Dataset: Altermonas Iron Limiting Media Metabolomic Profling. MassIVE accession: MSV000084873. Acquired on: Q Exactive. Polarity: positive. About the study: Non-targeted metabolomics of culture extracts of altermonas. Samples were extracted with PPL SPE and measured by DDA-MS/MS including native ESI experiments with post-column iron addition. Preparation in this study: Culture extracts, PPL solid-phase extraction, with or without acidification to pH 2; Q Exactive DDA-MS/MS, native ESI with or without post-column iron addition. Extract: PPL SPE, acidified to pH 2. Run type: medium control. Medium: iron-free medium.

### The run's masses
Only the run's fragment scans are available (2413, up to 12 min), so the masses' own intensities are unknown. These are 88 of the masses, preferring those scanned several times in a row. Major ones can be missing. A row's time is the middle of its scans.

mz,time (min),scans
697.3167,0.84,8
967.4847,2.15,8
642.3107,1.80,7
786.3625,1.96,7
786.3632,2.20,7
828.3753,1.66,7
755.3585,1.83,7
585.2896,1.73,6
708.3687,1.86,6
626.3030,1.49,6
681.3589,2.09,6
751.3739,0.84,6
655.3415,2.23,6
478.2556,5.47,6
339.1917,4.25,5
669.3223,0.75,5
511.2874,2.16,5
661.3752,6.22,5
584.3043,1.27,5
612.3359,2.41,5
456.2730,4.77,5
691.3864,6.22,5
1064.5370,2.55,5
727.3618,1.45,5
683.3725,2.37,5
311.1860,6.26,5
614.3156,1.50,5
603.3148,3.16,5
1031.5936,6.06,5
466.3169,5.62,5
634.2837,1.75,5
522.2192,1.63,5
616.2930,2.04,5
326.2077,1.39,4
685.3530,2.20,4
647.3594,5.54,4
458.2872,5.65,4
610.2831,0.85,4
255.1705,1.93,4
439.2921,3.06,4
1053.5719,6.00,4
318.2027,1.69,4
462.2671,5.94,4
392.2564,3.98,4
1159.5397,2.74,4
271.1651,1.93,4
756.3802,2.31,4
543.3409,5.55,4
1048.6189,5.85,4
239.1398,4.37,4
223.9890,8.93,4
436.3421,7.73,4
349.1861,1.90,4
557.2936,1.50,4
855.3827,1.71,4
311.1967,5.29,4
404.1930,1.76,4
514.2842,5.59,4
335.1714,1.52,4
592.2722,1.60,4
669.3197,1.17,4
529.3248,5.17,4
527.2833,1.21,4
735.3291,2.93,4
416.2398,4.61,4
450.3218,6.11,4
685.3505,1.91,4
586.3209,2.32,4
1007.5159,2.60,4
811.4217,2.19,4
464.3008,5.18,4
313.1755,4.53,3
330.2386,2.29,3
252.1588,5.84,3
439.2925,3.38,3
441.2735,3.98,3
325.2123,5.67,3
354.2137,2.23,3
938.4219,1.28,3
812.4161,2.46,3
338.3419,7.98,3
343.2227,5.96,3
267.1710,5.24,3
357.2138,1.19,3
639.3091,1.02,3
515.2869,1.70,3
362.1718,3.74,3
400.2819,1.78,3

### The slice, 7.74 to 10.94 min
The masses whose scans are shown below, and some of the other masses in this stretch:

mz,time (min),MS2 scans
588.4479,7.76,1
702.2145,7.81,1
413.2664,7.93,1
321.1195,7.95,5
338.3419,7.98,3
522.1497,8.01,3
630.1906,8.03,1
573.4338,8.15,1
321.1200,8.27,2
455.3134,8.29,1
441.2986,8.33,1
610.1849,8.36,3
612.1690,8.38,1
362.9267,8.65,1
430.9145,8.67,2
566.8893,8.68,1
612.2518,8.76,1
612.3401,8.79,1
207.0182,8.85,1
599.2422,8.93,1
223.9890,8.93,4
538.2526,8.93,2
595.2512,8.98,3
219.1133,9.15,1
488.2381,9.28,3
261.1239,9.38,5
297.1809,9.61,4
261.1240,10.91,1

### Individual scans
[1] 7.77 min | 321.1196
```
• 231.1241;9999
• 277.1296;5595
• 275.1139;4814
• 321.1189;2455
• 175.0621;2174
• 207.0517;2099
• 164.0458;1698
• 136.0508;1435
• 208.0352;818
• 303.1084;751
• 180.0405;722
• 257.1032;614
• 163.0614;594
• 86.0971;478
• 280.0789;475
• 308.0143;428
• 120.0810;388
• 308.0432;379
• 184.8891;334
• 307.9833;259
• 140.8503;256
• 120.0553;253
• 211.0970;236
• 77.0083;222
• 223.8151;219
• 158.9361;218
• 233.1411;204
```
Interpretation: Ion C14H17N4O5+, likely [M+H]+ of C14H16N4O5; structure open. Confidence 0.99. Likely class: Carboxylic acids and derivatives.
Peak assignments: 86.0971 = C5H12N+; 136.0508 = C6H6N3O+; 163.0614 = C7H7N4O+; 164.0458 = C7H6N3O2+; 175.0621 = C8H7N4O+; 180.0405 = C7H6N3O3+; 207.0517 = C8H7N4O3+; 208.0352 = C8H6N3O4+; 231.1241 = C12H15N4O+ loss of C2H2O4; 257.1032 = C13H13N4O2+ loss of CH2O2 + H2O; 275.1139 = C13H15N4O3+ loss of CH2O2; 277.1296 = C13H17N4O3+ loss of CO2; 303.1084 = C14H15N4O4+ loss of H2O; 321.1189 = precursor

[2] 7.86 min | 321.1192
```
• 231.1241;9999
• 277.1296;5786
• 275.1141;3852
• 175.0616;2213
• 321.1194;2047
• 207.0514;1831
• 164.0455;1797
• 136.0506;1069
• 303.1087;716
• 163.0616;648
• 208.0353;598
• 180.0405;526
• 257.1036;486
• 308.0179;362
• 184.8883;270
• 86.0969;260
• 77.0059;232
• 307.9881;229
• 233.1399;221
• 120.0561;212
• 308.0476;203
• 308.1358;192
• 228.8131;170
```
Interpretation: Ion C14H17N4O5+, likely [M+H]+ of C14H16N4O5; structure open. Confidence 1.00. Likely class: Carboxylic acids and derivatives.
Peak assignments: 136.0506 = C6H6N3O+; 163.0616 = C7H7N4O+; 164.0455 = C7H6N3O2+; 175.0616 = C8H7N4O+; 180.0405 = C7H6N3O3+; 207.0514 = C8H7N4O3+; 208.0353 = C8H6N3O4+; 231.1241 = C12H15N4O+ loss of C2H2O4; 257.1036 = C13H13N4O2+ loss of CH2O2 + H2O; 275.1141 = C13H15N4O3+ loss of CH2O2; 277.1296 = C13H17N4O3+ loss of CO2; 303.1087 = C14H15N4O4+ loss of H2O; 321.1194 = precursor

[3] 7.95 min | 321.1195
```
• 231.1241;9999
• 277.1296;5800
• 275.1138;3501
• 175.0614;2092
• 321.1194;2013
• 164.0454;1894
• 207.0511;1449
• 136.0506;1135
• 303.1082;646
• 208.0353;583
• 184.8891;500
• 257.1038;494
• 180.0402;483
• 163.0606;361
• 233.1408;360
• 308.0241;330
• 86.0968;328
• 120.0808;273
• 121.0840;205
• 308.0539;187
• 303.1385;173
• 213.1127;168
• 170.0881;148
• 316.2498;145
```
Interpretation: Ion C14H17N4O5+, likely [M+H]+ of C14H16N4O5; structure open. Confidence 1.00. Likely class: Carboxylic acids and derivatives.
Peak assignments: 136.0506 = C6H6N3O+; 164.0454 = C7H6N3O2+; 175.0614 = C8H7N4O+; 180.0402 = C7H6N3O3+; 207.0511 = C8H7N4O3+; 208.0353 = C8H6N3O4+; 231.1241 = C12H15N4O+ loss of C2H2O4; 257.1038 = C13H13N4O2+ loss of CH2O2 + H2O; 275.1138 = C13H15N4O3+ loss of CH2O2; 277.1296 = C13H17N4O3+ loss of CO2; 303.1082 = C14H15N4O4+ loss of H2O; 321.1194 = precursor

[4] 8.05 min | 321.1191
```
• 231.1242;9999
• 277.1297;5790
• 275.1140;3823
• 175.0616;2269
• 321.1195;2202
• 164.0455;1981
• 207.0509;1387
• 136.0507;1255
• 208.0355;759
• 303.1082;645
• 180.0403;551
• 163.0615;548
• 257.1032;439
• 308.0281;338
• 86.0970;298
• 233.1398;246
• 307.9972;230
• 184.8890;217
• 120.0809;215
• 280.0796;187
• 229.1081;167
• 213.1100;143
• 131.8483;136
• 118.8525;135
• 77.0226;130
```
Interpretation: Ion C14H17N4O5+, likely [M+H]+ of C14H16N4O5; structure open. Confidence 1.00. Likely class: Carboxylic acids and derivatives.
Peak assignments: 136.0507 = C6H6N3O+; 163.0615 = C7H7N4O+; 164.0455 = C7H6N3O2+; 175.0616 = C8H7N4O+; 180.0403 = C7H6N3O3+; 207.0509 = C8H7N4O3+; 208.0355 = C8H6N3O4+; 231.1242 = C12H15N4O+ loss of C2H2O4; 257.1032 = C13H13N4O2+ loss of CH2O2 + H2O; 275.1140 = C13H15N4O3+ loss of CH2O2; 277.1297 = C13H17N4O3+ loss of CO2; 303.1082 = C14H15N4O4+ loss of H2O; 321.1195 = precursor

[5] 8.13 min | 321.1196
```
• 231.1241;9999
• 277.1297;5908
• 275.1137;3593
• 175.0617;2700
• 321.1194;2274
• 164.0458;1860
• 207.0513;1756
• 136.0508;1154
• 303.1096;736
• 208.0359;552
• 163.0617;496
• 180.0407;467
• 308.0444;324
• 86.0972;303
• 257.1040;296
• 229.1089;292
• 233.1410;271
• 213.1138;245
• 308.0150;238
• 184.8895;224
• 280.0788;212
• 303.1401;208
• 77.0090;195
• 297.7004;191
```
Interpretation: Ion C14H17N4O5+, likely [M+H]+ of C14H16N4O5; structure open. Confidence 1.00. Likely class: Carboxylic acids and derivatives.
Peak assignments: 136.0508 = C6H6N3O+; 163.0617 = C7H7N4O+; 164.0458 = C7H6N3O2+; 175.0617 = C8H7N4O+; 180.0407 = C7H6N3O3+; 207.0513 = C8H7N4O3+; 208.0359 = C8H6N3O4+; 231.1241 = C12H15N4O+ loss of C2H2O4; 275.1137 = C13H15N4O3+ loss of CH2O2; 277.1297 = C13H17N4O3+ loss of CO2; 303.1096 = C14H15N4O4+ loss of H2O; 321.1194 = precursor

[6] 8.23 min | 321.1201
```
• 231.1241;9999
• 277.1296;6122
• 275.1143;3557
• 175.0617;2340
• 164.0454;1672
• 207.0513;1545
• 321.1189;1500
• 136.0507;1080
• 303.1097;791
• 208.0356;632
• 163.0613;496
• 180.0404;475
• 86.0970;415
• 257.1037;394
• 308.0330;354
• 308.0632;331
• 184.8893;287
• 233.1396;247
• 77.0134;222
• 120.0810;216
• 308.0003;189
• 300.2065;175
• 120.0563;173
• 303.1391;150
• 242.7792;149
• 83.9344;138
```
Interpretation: Ion C14H17N4O5+, likely [M+H]+ of C14H16N4O5; structure open. Confidence 1.00. Likely class: Carboxylic acids and derivatives.
Peak assignments: 86.0970 = C5H12N+; 136.0507 = C6H6N3O+; 163.0613 = C7H7N4O+; 164.0454 = C7H6N3O2+; 175.0617 = C8H7N4O+; 180.0404 = C7H6N3O3+; 207.0513 = C8H7N4O3+; 208.0356 = C8H6N3O4+; 231.1241 = C12H15N4O+ loss of C2H2O4; 275.1143 = C13H15N4O3+ loss of CH2O2; 277.1296 = C13H17N4O3+ loss of CO2; 303.1097 = C14H15N4O4+ loss of H2O; 321.1189 = precursor

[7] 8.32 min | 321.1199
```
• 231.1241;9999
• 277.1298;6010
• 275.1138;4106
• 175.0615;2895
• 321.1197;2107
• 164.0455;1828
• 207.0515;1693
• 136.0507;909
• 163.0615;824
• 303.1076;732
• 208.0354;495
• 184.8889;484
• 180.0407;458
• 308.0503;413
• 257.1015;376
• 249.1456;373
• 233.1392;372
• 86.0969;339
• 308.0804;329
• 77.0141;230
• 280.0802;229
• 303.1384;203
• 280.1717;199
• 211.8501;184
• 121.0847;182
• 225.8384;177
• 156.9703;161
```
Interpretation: Ion C14H17N4O5+, likely [M+H]+ of C14H16N4O5; structure open. Confidence 0.99. Likely class: Carboxylic acids and derivatives.
Peak assignments: 136.0507 = C6H6N3O+; 163.0615 = C7H7N4O+; 164.0455 = C7H6N3O2+; 175.0615 = C8H7N4O+; 180.0407 = C7H6N3O3+; 207.0515 = C8H7N4O3+; 208.0354 = C8H6N3O4+; 231.1241 = C12H15N4O+ loss of C2H2O4; 275.1138 = C13H15N4O3+ loss of CH2O2; 277.1298 = C13H17N4O3+ loss of CO2; 303.1076 = C14H15N4O4+ loss of H2O; 321.1197 = precursor

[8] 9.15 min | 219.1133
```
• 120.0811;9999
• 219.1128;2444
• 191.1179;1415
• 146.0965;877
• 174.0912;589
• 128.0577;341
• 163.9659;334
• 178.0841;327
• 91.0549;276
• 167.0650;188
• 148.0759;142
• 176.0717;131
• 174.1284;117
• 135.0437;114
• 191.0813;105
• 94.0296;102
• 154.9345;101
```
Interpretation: Composition C12H15N2O2+; not identified further. Confidence 1.00. Likely class: Carboxylic acids and derivatives.
Structure candidates for C12H14N2O2 [M+H]+, most likely first: Cyclo(L-Phe-Ala), CC1NC(=O)C(Cc2ccccc2)NC1=O (0.46); none of these (0.54)
Peak assignments: 120.0811 = C8H10N+ loss of C4H5NO2; 146.0965 = C10H12N+ loss of C2H3NO2; 174.0912 = C11H12NO+ loss of CH3NO; 191.1179 = C11H15N2O+ loss of CO; 219.1128 = precursor

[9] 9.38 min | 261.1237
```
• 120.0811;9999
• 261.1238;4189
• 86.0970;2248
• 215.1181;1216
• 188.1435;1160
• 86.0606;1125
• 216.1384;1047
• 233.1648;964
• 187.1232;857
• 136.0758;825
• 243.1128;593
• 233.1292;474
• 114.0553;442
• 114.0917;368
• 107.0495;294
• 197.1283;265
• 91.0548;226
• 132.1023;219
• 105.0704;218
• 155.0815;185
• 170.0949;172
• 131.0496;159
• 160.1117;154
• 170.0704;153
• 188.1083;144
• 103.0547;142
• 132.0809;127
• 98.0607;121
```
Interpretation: Composition C14H17N2O3+; not identified further. Confidence 1.00. Likely class: Carboxylic acids and derivatives.
Peak assignments: 86.0606 = C4H8NO+; 86.0970 = C5H12N+; 114.0553 = C5H8NO2+; 120.0811 = C8H10N+; 136.0758 = C8H10NO+; 187.1232 = C12H15N2+ loss of C2H2O3; 215.1181 = C13H15N2O+ loss of CH2O2; 233.1292 = C13H17N2O2+ loss of CO; 243.1128 = C14H15N2O2+ loss of H2O; 261.1238 = precursor

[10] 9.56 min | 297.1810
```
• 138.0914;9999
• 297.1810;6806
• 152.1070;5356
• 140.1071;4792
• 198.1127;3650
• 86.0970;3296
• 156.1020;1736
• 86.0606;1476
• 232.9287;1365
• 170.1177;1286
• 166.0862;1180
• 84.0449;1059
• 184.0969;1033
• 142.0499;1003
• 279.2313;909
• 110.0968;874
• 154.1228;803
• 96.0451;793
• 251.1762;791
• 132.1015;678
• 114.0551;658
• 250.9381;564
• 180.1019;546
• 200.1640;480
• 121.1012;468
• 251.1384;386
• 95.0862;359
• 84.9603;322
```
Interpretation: Composition C15H25N2O4+; not identified further. Confidence 0.99.
Peak assignments: 84.0449 = C4H6NO+; 86.0606 = C4H8NO+; 86.0970 = C5H12N+; 96.0451 = C5H6NO+; 110.0968 = C7H12N+; 114.0551 = C5H8NO2+; 121.1012 = C9H13+; 132.1015 = C6H14NO2+; 138.0914 = C8H12NO+; 140.1071 = C8H14NO+; 142.0499 = C6H8NO3+; 152.1070 = C9H14NO+; 154.1228 = C9H16NO+; 156.1020 = C8H14NO2+; 166.0862 = C9H12NO2+; 170.1177 = C9H16NO2+; 180.1019 = C10H14NO2+; 184.0969 = C9H14NO3+; 198.1127 = C10H16NO3+ loss of C5H9NO; 200.1640 = C11H22NO2+ loss of C4H3NO2; 251.1762 = C14H23N2O2+ loss of CH2O2; 297.1810 = precursor

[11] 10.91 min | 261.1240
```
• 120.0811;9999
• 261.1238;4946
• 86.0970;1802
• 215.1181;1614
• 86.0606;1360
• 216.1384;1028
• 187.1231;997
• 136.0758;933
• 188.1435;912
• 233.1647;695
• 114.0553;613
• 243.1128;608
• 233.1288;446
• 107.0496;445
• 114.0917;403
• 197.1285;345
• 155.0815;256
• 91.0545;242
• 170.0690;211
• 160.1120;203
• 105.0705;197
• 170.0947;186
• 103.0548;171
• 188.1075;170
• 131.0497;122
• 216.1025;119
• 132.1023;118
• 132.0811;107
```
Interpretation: Ion C14H17N2O3+, likely [M+H]+ of C14H16N2O3; structure open. Confidence 0.96. Likely class: Carboxylic acids and derivatives.
Structure candidates for C14H16N2O3 [M+H]+, most likely first: cyclo(Phe-4-Hyp), O=C1C(Cc2ccccc2)N=C(O)C2CC(O)CN12 (0.26); cyclo(-L-Phe-D-6-Hyp), O=C1C(Cc2ccccc2)N=C(O)C2(O)CCCN12 (0.10); 3S-hydroxylcyclo(S-Pro-S-Phe), O=C1NC(Cc2ccccc2)C(=O)N2C(O)CCC12 (0.04); none of these (0.60)
Peak assignments: 86.0606 = C4H8NO+; 86.0970 = C5H12N+; 107.0496 = C7H7O+; 114.0553 = C5H8NO2+; 114.0917 = C6H12NO+; 120.0811 = C8H10N+; 136.0758 = C8H10NO+; 187.1231 = C12H15N2+ loss of C2H2O3; 215.1181 = C13H15N2O+ loss of CH2O2; 233.1288 = C13H17N2O2+ loss of CO; 243.1128 = C14H15N2O2+ loss of H2O; 261.1238 = precursor

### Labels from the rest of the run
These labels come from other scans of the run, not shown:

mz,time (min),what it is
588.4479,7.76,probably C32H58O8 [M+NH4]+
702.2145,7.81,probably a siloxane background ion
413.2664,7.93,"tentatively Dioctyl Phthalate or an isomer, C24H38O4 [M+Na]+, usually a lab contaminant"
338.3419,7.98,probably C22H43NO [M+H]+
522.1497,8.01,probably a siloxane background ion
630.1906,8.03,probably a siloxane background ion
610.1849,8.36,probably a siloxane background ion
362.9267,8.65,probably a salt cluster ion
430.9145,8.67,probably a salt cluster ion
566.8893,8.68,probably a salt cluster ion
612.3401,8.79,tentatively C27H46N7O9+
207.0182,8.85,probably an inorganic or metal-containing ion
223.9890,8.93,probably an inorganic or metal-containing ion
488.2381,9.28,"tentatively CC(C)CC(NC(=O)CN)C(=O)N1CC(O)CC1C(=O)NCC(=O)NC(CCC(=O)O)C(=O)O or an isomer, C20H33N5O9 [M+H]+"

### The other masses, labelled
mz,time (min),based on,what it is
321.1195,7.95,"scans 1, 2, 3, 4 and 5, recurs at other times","probably C14H16N4O5 [M+H]+ (perhaps background, or a peak's tail)"
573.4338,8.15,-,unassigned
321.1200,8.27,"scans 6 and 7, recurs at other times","probably C14H16N4O5 [M+H]+ (perhaps background, or a peak's tail)"
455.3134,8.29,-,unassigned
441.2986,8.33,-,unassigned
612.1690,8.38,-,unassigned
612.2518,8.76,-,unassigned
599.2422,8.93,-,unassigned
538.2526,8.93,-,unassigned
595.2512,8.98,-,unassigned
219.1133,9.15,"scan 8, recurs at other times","C12H15N2O2+ (perhaps background, or a peak's tail)"
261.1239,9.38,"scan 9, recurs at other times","C14H17N2O3+ (perhaps background, or a peak's tail)"
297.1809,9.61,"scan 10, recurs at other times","C15H25N2O4+ (perhaps background, or a peak's tail)"
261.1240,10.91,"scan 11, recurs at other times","probably C14H16N2O3 [M+H]+ (perhaps background, or a peak's tail)"